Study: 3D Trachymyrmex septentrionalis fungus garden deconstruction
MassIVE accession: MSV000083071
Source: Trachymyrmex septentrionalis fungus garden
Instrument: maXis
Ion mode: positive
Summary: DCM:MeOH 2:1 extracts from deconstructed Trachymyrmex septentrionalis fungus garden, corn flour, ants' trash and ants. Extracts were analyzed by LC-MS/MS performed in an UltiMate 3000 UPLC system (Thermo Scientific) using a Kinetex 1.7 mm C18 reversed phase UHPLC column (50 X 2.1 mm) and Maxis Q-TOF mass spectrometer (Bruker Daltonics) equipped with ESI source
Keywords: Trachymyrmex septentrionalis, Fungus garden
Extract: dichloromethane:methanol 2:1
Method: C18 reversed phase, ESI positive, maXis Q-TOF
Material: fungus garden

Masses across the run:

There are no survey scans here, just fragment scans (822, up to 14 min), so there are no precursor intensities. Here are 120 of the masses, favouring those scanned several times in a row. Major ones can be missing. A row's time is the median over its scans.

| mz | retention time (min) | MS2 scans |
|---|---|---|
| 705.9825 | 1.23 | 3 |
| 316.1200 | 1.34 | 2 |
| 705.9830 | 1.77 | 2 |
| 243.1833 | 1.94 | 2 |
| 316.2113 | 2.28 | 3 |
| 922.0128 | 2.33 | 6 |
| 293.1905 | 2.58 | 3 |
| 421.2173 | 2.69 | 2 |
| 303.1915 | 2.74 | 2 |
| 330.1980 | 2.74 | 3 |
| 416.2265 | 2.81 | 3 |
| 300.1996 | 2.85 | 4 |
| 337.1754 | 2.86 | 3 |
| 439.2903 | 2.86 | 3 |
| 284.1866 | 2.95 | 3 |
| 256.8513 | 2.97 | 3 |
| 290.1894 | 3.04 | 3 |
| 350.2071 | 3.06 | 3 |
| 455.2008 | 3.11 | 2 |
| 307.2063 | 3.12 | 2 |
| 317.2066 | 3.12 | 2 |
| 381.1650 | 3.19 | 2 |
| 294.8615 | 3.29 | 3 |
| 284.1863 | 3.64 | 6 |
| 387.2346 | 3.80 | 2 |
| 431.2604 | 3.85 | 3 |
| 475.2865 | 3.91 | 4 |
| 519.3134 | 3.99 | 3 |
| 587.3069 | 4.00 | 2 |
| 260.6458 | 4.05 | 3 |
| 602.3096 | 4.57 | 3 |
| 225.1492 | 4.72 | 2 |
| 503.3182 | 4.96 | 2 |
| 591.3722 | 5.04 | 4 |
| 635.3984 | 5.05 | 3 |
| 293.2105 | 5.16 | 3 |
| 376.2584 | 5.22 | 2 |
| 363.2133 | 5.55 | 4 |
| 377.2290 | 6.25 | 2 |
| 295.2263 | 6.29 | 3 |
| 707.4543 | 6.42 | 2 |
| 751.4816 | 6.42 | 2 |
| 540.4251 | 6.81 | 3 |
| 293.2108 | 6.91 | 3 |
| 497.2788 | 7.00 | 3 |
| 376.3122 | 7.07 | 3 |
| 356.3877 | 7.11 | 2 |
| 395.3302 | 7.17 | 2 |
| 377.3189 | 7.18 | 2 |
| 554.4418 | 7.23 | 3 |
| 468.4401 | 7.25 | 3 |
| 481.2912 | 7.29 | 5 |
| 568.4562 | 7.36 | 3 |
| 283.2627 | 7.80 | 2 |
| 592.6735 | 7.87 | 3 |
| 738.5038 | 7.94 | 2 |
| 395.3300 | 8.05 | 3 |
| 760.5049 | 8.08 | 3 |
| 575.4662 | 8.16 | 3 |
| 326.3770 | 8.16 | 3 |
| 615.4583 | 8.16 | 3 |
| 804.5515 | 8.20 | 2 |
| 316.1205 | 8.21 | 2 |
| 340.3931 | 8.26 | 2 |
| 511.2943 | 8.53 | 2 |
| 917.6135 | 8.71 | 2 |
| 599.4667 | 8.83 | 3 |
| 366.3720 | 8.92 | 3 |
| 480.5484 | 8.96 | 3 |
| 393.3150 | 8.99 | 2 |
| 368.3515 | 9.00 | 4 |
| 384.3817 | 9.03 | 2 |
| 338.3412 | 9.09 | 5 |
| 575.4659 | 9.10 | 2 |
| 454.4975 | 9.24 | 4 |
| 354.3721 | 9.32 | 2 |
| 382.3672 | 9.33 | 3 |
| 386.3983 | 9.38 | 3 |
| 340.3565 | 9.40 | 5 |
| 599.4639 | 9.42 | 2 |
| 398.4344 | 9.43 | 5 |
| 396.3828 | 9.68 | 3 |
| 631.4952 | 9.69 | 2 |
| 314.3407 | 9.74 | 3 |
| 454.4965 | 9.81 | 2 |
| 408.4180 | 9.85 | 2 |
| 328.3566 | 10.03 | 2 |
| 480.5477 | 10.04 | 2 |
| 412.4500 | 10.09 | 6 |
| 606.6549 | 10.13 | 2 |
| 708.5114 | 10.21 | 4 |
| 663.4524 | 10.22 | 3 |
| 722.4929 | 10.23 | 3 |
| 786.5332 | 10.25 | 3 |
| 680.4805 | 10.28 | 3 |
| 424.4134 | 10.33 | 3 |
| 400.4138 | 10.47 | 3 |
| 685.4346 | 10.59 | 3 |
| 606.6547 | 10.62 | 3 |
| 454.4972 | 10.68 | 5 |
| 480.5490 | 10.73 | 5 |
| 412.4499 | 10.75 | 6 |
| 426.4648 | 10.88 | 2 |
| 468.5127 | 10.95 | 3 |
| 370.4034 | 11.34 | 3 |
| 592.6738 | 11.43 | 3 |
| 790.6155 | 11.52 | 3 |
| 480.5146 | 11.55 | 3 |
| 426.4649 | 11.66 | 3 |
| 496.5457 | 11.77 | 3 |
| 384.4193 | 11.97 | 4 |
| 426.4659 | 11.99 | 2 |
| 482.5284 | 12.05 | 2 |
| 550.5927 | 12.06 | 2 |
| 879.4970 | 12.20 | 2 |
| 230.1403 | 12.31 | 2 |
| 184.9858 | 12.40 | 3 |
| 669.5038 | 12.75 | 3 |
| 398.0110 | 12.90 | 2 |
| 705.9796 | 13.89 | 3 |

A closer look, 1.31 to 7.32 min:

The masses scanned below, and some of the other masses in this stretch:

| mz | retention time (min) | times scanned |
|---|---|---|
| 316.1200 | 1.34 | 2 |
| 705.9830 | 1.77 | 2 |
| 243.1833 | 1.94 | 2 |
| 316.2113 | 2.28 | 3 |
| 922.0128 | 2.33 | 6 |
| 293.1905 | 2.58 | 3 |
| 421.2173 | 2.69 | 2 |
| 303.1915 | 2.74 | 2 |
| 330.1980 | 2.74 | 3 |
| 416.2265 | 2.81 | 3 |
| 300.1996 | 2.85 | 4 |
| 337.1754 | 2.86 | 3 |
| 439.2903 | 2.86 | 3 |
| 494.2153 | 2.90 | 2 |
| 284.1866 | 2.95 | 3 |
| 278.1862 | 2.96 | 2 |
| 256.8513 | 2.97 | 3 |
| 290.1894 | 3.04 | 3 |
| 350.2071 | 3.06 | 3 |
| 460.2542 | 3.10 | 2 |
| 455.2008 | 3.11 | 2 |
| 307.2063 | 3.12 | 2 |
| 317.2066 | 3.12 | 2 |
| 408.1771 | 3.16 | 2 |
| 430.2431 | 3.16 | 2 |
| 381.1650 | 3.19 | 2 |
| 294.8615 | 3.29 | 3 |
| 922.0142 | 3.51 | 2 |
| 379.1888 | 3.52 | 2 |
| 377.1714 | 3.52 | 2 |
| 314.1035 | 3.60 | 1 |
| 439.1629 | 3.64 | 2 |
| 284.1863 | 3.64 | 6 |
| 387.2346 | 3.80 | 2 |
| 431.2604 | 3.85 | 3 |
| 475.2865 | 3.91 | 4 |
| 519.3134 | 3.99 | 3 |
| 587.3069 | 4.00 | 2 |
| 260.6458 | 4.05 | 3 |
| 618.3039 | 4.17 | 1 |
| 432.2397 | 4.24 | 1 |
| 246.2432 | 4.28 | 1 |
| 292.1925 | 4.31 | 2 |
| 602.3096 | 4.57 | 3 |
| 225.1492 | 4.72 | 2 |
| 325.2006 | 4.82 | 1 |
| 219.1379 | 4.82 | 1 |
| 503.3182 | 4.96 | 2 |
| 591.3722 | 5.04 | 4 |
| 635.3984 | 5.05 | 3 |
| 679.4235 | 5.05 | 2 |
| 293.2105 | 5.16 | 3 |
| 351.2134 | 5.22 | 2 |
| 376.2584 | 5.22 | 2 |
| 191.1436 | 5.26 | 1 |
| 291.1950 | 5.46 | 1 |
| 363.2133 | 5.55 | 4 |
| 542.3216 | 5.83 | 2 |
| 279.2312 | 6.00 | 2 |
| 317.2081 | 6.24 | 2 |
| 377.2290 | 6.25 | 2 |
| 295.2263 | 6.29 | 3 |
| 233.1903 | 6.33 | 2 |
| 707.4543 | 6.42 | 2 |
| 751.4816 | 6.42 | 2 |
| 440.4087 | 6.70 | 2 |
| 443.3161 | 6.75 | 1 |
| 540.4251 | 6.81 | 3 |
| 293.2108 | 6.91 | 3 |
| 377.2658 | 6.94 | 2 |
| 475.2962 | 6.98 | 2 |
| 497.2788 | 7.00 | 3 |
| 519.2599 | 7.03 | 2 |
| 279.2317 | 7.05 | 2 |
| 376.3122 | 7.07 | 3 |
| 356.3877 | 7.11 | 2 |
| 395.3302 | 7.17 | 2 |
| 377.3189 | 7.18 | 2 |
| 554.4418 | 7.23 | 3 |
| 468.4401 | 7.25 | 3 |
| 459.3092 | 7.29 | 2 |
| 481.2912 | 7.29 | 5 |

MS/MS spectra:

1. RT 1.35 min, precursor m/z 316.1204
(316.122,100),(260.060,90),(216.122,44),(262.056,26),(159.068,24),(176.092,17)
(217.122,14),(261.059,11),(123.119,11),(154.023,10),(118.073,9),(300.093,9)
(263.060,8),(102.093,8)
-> Bumetrizole, Cc1cc(-n2nc3ccc(Cl)cc3n2)c(O)c(C(C)(C)C)c1; C17H18ClN3O, [M+H]+. No standard was run.
Peak formulas, by exact mass: 316.122 = C17H19ClN3O+ precursor; 260.060 = C13H11ClN3O+ (C4H8 lost); 217.122 = C12H15N3O+•; 159.068 = C7H12ClN2+ (C10H7NO lost); 102.093 = C5H12NO+
Ranked candidates for C17H18ClN3O [M+H]+: Bumetrizole, Cc1cc(-n2nc3ccc(Cl)cc3n2)c(O)c(C(C)(C)C)c1 100%; something else 0%

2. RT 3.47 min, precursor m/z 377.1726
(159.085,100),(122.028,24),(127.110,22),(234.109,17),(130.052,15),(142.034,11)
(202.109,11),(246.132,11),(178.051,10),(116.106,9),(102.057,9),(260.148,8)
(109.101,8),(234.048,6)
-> Likely formula C16H28N2O6S ([M+H]+, ion C16H29N2O6S+). Class: Carboxylic acids and derivatives.
Peak formulas, by exact mass: 246.132 = C15H20NS+; 202.109 = C9H16NO4+ (C7H13NO2S lost); 178.051 = C9H8NO3+; 159.085 = C8H15OS+; 142.034 = C2H8NO6+; 122.028 = C3H8NO2S+; 109.101 = C8H13+
Ranked candidates for C16H28N2O6S [M+H]+: CCCCCC(=O)CCSCC(NC(=O)CCC(N)C(=O)O)C(=O)O (in silico) 19%; something else 81%

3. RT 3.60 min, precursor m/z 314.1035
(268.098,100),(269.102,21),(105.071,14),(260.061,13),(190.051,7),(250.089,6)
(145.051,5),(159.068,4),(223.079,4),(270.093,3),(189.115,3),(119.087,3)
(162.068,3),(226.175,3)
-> Likely formula C17H15NO5 ([M+H]+, ion C17H16NO5+). Class: Carboxylic acids and derivatives.
Peak formulas, by exact mass: 268.098 = C16H14NO3+ (CH2O2 lost); 250.089 = C16H12NO2+ (CH2O2 + H2O lost); 190.051 = C10H8NO3+ (C7H8O2 lost); 145.051 = C6H9O4+ (C11H7NO lost)
Ranked candidates for C17H15NO5 [M+H]+: O=C(O)C(Cc1ccccc1)N1Cc2c(O)cc(O)cc2C1=O (in silico) 19%; something else 81%

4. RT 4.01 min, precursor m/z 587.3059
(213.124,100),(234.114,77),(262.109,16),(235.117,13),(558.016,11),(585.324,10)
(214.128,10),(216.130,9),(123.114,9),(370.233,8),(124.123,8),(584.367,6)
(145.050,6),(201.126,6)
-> Likely formula C30H42N4O8 ([M+H]+, ion C30H43N4O8+). This ion alone may not settle the call.
Peak formulas, by exact mass: 370.233 = C18H32N3O5+; 262.109 = C14H16NO4+; 234.114 = C13H16NO3+; 213.124 = C10H17N2O3+; 145.050 = C6H9O4+

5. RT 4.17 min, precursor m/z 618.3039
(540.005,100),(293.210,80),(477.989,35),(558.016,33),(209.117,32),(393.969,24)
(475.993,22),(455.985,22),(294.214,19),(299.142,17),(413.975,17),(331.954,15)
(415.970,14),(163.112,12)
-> Likely formula C28H47N3O10S ([M+H]+, ion C28H48N3O10S+). Some main peaks are unassigned, so the spectrum may be mixed.

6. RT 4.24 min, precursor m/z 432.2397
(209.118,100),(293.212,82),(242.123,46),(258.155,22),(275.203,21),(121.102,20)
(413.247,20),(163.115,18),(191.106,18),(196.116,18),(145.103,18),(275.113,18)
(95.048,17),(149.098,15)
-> By mass alone: 121.102 C9H13+. No confident formula. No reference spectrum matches.

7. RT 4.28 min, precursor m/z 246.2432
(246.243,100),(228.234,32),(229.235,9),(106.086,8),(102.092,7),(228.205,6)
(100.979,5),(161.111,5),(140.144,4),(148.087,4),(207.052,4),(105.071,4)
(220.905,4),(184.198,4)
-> Likely formula C14H31NO2 ([M+H]+, ion C14H32NO2+).

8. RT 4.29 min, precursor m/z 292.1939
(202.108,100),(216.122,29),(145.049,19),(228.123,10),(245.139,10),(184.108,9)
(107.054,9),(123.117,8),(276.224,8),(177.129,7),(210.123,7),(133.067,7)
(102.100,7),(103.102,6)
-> No confident formula. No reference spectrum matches.

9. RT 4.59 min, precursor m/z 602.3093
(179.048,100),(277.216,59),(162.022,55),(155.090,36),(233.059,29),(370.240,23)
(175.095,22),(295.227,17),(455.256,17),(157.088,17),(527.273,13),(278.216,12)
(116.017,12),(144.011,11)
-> Likely formula C28H47N3O9S ([M+H]+, ion C28H48N3O9S+).
Peak formulas, by exact mass: 527.273 = C27H43O8S+ (CH5N3O lost); 455.256 = C26H35N2O5+; 295.227 = C18H31O3+; 278.216 = C14H32NO2S+; 277.216 = C18H29O2+; 157.088 = C8H13O3+; 155.090 = C9H15S+; 144.011 = C5H6NO2S+; 116.017 = C4H6NOS+

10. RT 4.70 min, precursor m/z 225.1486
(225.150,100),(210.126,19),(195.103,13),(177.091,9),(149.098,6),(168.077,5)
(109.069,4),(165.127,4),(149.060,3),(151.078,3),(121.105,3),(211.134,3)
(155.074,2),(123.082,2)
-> Likely formula C13H20O3 ([M+H]+, ion C13H21O3+).
Peak formulas, by exact mass: 225.150 = C13H21O3+ precursor; 211.134 = C12H19O3+ (CH2 lost); 210.126 = C12H18O3+•; 195.103 = C11H15O3+ (C2H6 lost); 177.091 = C11H13O2+; 165.127 = C11H17O+ (C2H4O2 lost); 123.082 = C8H11O+ (C5H10O2 lost)

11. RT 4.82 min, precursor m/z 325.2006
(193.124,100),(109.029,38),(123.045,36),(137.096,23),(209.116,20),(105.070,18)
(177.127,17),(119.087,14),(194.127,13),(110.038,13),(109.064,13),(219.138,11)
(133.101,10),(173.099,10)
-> Best ion formula, uncertain: C18H29O5+.
Peak formulas, by exact mass: 219.138 = C14H19O2+ (C4H10O3 lost); 193.124 = C12H17O2+ (C6H12O3 lost); 177.127 = C12H17O+ (C6H12O4 lost); 137.096 = C9H13O+ (C9H16O4 lost); 133.101 = C10H13+ (C8H16O5 lost); 123.045 = C7H7O2+; 119.087 = C9H11+; 109.029 = C6H5O2+; 105.070 = C8H9+

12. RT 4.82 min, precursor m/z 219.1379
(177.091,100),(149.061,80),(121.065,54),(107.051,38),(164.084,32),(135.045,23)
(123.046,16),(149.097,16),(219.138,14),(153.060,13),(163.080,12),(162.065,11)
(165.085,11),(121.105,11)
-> Best ion formula, uncertain: C14H19O2+. This spectrum alone may not be enough to confirm it.
Peak formulas, by exact mass: 219.138 = C14H19O2+ precursor; 177.091 = C11H13O2+ (C3H6 lost); 164.084 = C10H12O2+•; 149.097 = C10H13O+ (C4H6O lost); 135.045 = C8H7O2+ (C6H12 lost); 123.046 = C7H7O2+ (C7H12 lost); 121.065 = C8H9O+ (C6H10O lost)

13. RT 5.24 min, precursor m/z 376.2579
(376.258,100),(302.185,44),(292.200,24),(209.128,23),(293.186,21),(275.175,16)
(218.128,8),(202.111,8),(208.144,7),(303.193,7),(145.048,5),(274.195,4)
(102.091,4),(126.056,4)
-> The ion is C21H34N3O3+.
Peak formulas, by exact mass: 376.258 = C21H34N3O3+ precursor; 303.193 = C17H25N3O2+•; 293.186 = C16H25N2O3+ (C5H9N lost); 275.175 = C16H23N2O2+ (C5H11NO lost); 209.128 = C11H17N2O2+ (C10H17NO lost); 208.144 = C11H18N3O+ (C10H16O2 lost); 202.111 = C12H14N2O+•; 126.056 = C6H8NO2+; 102.091 = C5H12NO+

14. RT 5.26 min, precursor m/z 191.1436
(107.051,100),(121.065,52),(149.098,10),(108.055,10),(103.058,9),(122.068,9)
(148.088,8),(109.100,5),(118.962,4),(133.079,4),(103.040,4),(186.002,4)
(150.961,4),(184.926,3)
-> The ion is C13H19O+.
Peak formulas, by exact mass: 149.098 = C10H13O+ (C3H6 lost); 121.065 = C8H9O+ (C5H10 lost); 107.051 = C7H7O+ (C6H12 lost)

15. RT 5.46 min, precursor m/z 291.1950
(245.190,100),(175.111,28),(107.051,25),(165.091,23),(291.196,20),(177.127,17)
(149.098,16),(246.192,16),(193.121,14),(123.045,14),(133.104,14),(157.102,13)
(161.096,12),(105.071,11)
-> The ion is C18H27O3+.
Peak formulas, by exact mass: 291.196 = C18H27O3+ precursor; 245.190 = C17H25O+ (CH2O2 lost); 165.091 = C10H13O2+ (C8H14O lost); 161.096 = C11H13O+ (C7H14O2 lost); 157.102 = C12H13+ (C6H14O3 lost); 149.098 = C10H13O+ (C8H14O2 lost); 123.045 = C7H7O2+ (C11H20O lost); 105.071 = C8H9+ (C10H18O3 lost)

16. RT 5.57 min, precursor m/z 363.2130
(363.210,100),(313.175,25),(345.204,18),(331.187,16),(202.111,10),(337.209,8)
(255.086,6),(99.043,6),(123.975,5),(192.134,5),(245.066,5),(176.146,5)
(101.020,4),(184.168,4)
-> Losses from the precursor: H2O to 345.204, CH4O to 331.187. No confident formula. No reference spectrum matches.

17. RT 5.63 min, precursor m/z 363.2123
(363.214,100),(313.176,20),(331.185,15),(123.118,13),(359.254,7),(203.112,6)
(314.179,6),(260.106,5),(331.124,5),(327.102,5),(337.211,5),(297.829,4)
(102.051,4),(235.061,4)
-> Best ion formula, uncertain: C19H32NaO5+. A better scan would help confirm this.

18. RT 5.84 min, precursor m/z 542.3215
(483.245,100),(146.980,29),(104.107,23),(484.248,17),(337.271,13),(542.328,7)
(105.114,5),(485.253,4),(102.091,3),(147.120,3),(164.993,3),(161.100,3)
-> The ion is C26H50NNaO7P+.

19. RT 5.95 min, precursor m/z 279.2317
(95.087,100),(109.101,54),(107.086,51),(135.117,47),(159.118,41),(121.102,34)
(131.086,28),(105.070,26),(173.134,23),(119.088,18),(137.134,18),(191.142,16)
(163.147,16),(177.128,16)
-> The ion is C18H31O2+.
Peak formulas, by exact mass: 177.128 = C12H17O+ (C6H14O lost); 137.134 = C10H17+ (C8H14O2 lost); 135.117 = C10H15+ (C8H16O2 lost); 131.086 = C10H11+; 121.102 = C9H13+ (C9H18O2 lost); 109.101 = C8H13+ (C10H18O2 lost); 107.086 = C8H11+ (C10H20O2 lost); 105.070 = C8H9+ (C10H22O2 lost)

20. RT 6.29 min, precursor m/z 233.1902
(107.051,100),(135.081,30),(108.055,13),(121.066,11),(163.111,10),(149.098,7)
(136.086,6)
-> Best ion formula, uncertain: C16H25O+. This spectrum alone may not be enough to confirm it. Some main peaks are unassigned, so the spectrum may be mixed.

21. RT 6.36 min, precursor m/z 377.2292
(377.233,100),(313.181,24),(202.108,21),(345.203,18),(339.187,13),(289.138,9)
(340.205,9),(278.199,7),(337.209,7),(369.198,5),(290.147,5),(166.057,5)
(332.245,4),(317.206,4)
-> Best ion formula, uncertain: C20H34NaO5+. A better scan would help confirm this.

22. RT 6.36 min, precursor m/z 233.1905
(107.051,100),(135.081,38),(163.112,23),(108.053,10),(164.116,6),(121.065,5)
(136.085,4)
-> The ion is C16H25O+.
Peak formulas, by exact mass: 163.112 = C11H15O+ (C5H10 lost); 135.081 = C9H11O+ (C7H14 lost); 121.065 = C8H9O+ (C8H16 lost); 107.051 = C7H7O+ (C9H18 lost)

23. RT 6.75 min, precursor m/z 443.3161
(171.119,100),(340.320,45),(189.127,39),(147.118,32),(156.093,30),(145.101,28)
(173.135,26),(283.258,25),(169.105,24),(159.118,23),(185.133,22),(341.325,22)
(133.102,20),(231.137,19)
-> The ion is C28H43O4+.
Peak formulas, by exact mass: 231.137 = C15H19O2+; 185.133 = C14H17+; 171.119 = C13H15+; 159.118 = C12H15+; 156.093 = C12H12+•; 147.118 = C11H15+; 145.101 = C11H13+; 133.102 = C10H13+

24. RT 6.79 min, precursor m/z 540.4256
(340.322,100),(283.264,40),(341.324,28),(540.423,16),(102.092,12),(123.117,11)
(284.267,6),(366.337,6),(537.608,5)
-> Likely formula C31H57NO6 ([M+H]+, ion C31H58NO6+). Class: Fatty Acyls.
Peak formulas, by exact mass: 540.423 = C31H58NO6+ precursor; 366.337 = C23H44NO2+ (C8H14O4 lost); 340.322 = C21H42NO2+; 283.264 = C18H35O2+; 123.117 = C9H15+; 102.092 = C5H12NO+
Ranked candidates for C31H57NO6 [M+H]+: CCCCCCCCCCCCCCCC(=O)OCCN1C(C)(C)CC(OC(=O)CCC(=O)O)CC1(C)C (in silico) 23%; something else 77%

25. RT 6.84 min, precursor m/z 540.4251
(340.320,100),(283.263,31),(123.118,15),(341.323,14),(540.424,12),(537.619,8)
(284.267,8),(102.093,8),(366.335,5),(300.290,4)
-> Likely formula C31H57NO6 ([M+H]+, ion C31H58NO6+).
Peak formulas, by exact mass: 540.424 = C31H58NO6+ precursor; 340.320 = C21H42NO2+; 283.263 = C18H35O2+; 123.118 = C9H15+
Ranked candidates for C31H57NO6 [M+H]+: CCCCCCCCCCCCCCCC(=O)OCCN1C(C)(C)CC(OC(=O)CCC(=O)O)CC1(C)C (in silico) 23%; something else 77%

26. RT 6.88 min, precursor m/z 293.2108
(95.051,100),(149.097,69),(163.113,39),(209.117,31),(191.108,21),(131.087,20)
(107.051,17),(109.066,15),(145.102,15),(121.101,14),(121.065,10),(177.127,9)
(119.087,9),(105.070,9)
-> The ion is C18H29O3+.
Peak formulas, by exact mass: 209.117 = C12H17O3+ (C6H12 lost); 191.108 = C12H15O2+ (C6H14O lost); 177.127 = C12H17O+ (C6H12O2 lost); 163.113 = C11H15O+ (C7H14O2 lost); 149.097 = C10H13O+ (C8H16O2 lost); 145.102 = C11H13+ (C7H16O3 lost); 131.087 = C10H11+ (C8H18O3 lost); 121.101 = C9H13+ (C9H16O3 lost); 121.065 = C8H9O+ (C10H20O2 lost); 119.087 = C9H11+ (C9H18O3 lost); 109.066 = C7H9O+ (C11H20O2 lost); 105.070 = C8H9+ (C10H20O3 lost)

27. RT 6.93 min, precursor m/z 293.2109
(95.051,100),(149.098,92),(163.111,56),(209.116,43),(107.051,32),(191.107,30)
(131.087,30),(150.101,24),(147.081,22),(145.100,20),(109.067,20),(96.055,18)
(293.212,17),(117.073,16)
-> By mass alone: 149.098 C10H13O+, 131.087 C10H11+. No confident formula. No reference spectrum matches.

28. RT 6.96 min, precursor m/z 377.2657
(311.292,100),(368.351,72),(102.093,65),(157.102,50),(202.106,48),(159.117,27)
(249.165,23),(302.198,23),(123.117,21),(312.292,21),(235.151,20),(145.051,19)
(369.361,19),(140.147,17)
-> The ion is C21H38NaO4+. This ion alone may not settle the call. Some main peaks are unassigned, so the spectrum may be mixed.

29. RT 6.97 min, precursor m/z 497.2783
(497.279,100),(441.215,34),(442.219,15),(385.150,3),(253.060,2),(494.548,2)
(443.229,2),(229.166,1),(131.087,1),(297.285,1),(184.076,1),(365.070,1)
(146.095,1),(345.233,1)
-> Tentatively Cc1c(C)c(S(=O)(=O)NC(N)=NCCCC(N)C(=O)OC(C)(C)C)c(C)c2c1OC(C)(C)CC2 (C24H40N4O5S, [M+H]+). A better scan would help confirm this.
Peak formulas, by exact mass: 497.279 = C24H41N4O5S+ precursor; 441.215 = C20H33N4O5S+ (C4H8 lost); 229.166 = C10H21N4O2+; 131.087 = C10H11+
Ranked candidates for C24H40N4O5S [M+H]+: Cc1c(C)c(S(=O)(=O)NC(N)=NCCCC(N)C(=O)OC(C)(C)C)c(C)c2c1OC(C)(C)CC2 54%; something else 46%

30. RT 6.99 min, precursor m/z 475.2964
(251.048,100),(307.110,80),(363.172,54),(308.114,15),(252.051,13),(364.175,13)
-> Likely formula C28H43O4P ([M+H]+, ion C28H44O4P+). Class: Organic phosphoric acids and derivatives.
Peak formulas, by exact mass: 363.172 = C20H28O4P+ (C8H16 lost); 307.110 = C16H20O4P+ (C12H24 lost); 251.048 = C12H12O4P+

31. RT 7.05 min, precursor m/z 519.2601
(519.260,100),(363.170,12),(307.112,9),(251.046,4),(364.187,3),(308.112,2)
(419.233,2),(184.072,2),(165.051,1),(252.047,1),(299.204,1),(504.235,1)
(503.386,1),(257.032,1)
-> Appears at about the same time as scan 29, and the two masses fit one molecule, C24H40N4O5S, as [M+H]+ there and [M+Na]+ here. That would make the ion C24H40N4NaO5S+.
Peak formulas, by exact mass: 519.260 = C24H40N4NaO5S+ precursor; 165.051 = C4H9N2O5+

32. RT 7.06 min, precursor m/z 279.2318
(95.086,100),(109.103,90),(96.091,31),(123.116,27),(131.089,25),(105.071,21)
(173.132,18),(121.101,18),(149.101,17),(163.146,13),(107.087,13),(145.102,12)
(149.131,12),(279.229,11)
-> The ion is C18H31O2+. Some main peaks are unassigned, so the spectrum may be mixed.

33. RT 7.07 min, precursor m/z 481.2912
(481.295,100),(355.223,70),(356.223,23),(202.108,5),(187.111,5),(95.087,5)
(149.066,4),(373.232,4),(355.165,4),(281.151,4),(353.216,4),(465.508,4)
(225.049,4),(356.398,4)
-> Best ion formula, uncertain: C28H42NaO5+. A better scan would help confirm this.

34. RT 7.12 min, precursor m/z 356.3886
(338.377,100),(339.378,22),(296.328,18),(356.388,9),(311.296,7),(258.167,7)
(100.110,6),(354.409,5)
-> Likely formula C23H49NO ([M+H]+, ion C23H50NO+). A better scan would help confirm this.
Peak formulas, by exact mass: 356.388 = C23H50NO+ precursor; 338.377 = C23H48N+ (H2O lost)
Ranked candidates for C23H49NO [M+H]+: 1-(icosylamino)propan-2-ol, CCCCCCCCCCCCCCCCCCCCNCC(C)O 12%; 1-aminotricosan-2-ol, CCCCCCCCCCCCCCCCCCCCCC(O)CN 3%; something else 85%

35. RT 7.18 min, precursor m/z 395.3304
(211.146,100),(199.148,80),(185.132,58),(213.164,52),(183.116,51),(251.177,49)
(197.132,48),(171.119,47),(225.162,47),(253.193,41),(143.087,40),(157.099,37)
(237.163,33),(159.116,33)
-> By mass alone: 171.119 C13H15+. No confident formula. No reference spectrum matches.

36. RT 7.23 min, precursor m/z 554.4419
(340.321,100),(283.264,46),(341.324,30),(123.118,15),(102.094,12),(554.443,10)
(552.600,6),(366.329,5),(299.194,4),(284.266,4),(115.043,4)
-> The ion is C32H60NO6+. Class: Fatty Acyls.
Peak formulas, by exact mass: 554.443 = C32H60NO6+ precursor; 340.321 = C21H42NO2+; 283.264 = C18H35O2+; 123.118 = C9H15+

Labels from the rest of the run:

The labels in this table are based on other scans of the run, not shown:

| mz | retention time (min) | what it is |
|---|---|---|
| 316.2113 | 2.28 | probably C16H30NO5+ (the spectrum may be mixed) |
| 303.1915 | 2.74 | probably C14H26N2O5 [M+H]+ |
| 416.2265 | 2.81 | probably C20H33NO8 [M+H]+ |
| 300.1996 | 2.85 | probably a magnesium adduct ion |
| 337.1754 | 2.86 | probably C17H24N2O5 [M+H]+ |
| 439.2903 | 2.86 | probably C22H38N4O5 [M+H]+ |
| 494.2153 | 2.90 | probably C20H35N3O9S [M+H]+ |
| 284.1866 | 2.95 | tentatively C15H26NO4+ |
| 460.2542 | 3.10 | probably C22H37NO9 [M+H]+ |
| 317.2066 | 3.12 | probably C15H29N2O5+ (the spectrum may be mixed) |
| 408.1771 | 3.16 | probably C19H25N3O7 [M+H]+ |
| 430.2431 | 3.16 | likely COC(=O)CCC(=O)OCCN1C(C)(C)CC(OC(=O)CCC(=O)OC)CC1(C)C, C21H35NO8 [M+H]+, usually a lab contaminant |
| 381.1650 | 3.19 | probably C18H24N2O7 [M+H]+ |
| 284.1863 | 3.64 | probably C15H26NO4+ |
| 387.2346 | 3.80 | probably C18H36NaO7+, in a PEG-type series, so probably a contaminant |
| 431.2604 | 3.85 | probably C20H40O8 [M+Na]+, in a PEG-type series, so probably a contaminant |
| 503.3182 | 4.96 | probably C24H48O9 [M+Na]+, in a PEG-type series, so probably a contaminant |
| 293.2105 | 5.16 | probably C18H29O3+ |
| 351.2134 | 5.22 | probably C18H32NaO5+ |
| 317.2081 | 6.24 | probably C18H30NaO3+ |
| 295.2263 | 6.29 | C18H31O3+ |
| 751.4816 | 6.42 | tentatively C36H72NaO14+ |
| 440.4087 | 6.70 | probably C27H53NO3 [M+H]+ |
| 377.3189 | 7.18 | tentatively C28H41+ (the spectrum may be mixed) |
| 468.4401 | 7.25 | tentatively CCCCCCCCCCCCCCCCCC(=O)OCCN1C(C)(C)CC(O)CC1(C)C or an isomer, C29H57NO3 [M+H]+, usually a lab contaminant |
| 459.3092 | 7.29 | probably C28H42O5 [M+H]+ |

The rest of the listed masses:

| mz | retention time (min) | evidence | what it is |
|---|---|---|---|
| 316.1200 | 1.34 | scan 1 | Bumetrizole, C17H18ClN3O [M+H]+, usually a lab contaminant |
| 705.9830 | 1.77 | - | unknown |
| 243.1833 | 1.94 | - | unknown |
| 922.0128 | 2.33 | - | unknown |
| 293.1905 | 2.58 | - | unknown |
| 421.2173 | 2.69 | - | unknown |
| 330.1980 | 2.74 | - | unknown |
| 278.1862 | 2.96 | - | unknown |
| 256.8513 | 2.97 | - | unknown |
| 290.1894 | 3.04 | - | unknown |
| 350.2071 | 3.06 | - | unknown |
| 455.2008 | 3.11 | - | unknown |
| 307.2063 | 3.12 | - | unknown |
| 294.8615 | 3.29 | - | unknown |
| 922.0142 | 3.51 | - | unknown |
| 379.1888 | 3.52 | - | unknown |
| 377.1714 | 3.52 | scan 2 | probably C16H28N2O6S [M+H]+ |
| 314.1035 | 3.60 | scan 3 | probably C17H15NO5 [M+H]+ |
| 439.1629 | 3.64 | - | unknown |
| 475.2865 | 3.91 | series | probably an ethoxylated polymer, one of a series 44.026 Da apart in neutral mass |
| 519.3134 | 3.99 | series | probably an ethoxylated polymer, one of a series 44.026 Da apart in neutral mass |
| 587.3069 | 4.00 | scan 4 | probably C30H42N4O8 [M+H]+ |
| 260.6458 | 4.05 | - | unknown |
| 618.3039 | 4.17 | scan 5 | probably C28H47N3O10S [M+H]+ (the spectrum may be mixed) |
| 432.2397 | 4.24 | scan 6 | unknown |
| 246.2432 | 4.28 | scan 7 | probably C14H31NO2 [M+H]+ |
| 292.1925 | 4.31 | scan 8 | unknown |
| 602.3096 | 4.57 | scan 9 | probably C28H47N3O9S [M+H]+ |
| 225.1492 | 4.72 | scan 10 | probably C13H20O3 [M+H]+ |
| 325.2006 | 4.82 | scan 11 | tentatively C18H29O5+ |
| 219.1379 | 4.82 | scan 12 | tentatively C14H19O2+ |
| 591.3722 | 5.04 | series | probably an ethoxylated polymer, one of a series 44.026 Da apart in neutral mass |
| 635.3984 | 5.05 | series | probably an ethoxylated polymer, one of a series 44.026 Da apart in neutral mass |
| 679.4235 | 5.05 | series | probably an ethoxylated polymer, one of a series 44.026 Da apart in neutral mass |
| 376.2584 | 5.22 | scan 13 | C21H34N3O3+ |
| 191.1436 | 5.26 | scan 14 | C13H19O+ |
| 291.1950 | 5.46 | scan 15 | C18H27O3+ |
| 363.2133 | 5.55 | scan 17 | tentatively C19H32NaO5+ |
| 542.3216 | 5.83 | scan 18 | probably C26H50NNaO7P+ |
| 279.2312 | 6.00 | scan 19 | C18H31O2+ |
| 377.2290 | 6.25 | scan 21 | tentatively C20H34NaO5+ |
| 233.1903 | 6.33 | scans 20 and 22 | tentatively C16H25O+ (the spectrum may be mixed) |
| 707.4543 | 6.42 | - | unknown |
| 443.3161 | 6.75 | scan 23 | C28H43O4+ |
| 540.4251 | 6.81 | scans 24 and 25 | probably C31H57NO6 [M+H]+ |
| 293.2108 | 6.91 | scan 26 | C18H29O3+ |
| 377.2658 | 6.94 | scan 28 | probably C21H38NaO4+ (the spectrum may be mixed) |
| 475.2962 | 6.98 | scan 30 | probably C28H43O4P [M+H]+ |
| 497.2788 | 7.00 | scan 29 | tentatively Cc1c(C)c(S(=O)(=O)NC(N)=NCCCC(N)C(=O)OC(C)(C)C)c(C)c2c1OC(C)(C)CC2, C24H40N4O5S [M+H]+ |
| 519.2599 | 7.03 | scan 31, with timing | probably [M+Na]+ of the molecule that gives 497.2788 (C24H40N4O5S) |
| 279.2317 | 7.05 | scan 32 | probably C18H31O2+ (the spectrum may be mixed) |
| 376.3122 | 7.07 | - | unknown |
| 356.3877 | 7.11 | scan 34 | probably C23H49NO [M+H]+ |
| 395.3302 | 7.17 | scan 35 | unknown |
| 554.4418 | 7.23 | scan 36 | C32H60NO6+ |
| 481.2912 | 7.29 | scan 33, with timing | probably [M+Na]+ of the molecule that gives 459.3092 (C28H42O5) |

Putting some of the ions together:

- At 7.00 min, 2 masses probably come from one molecule, tentatively Cc1c(C)c(S(=O)(=O)NC(N)=NCCCC(N)C(=O)OC(C)(C)C)c(C)c2c1OC(C)(C)CC2 (C24H40N4O5S): 497.2788 [M+H]+ and 519.2599 [M+Na]+.
- At 7.29 min, 2 masses probably come from one molecule, C28H42O5: 459.3092 [M+H]+ and 481.2912 [M+Na]+.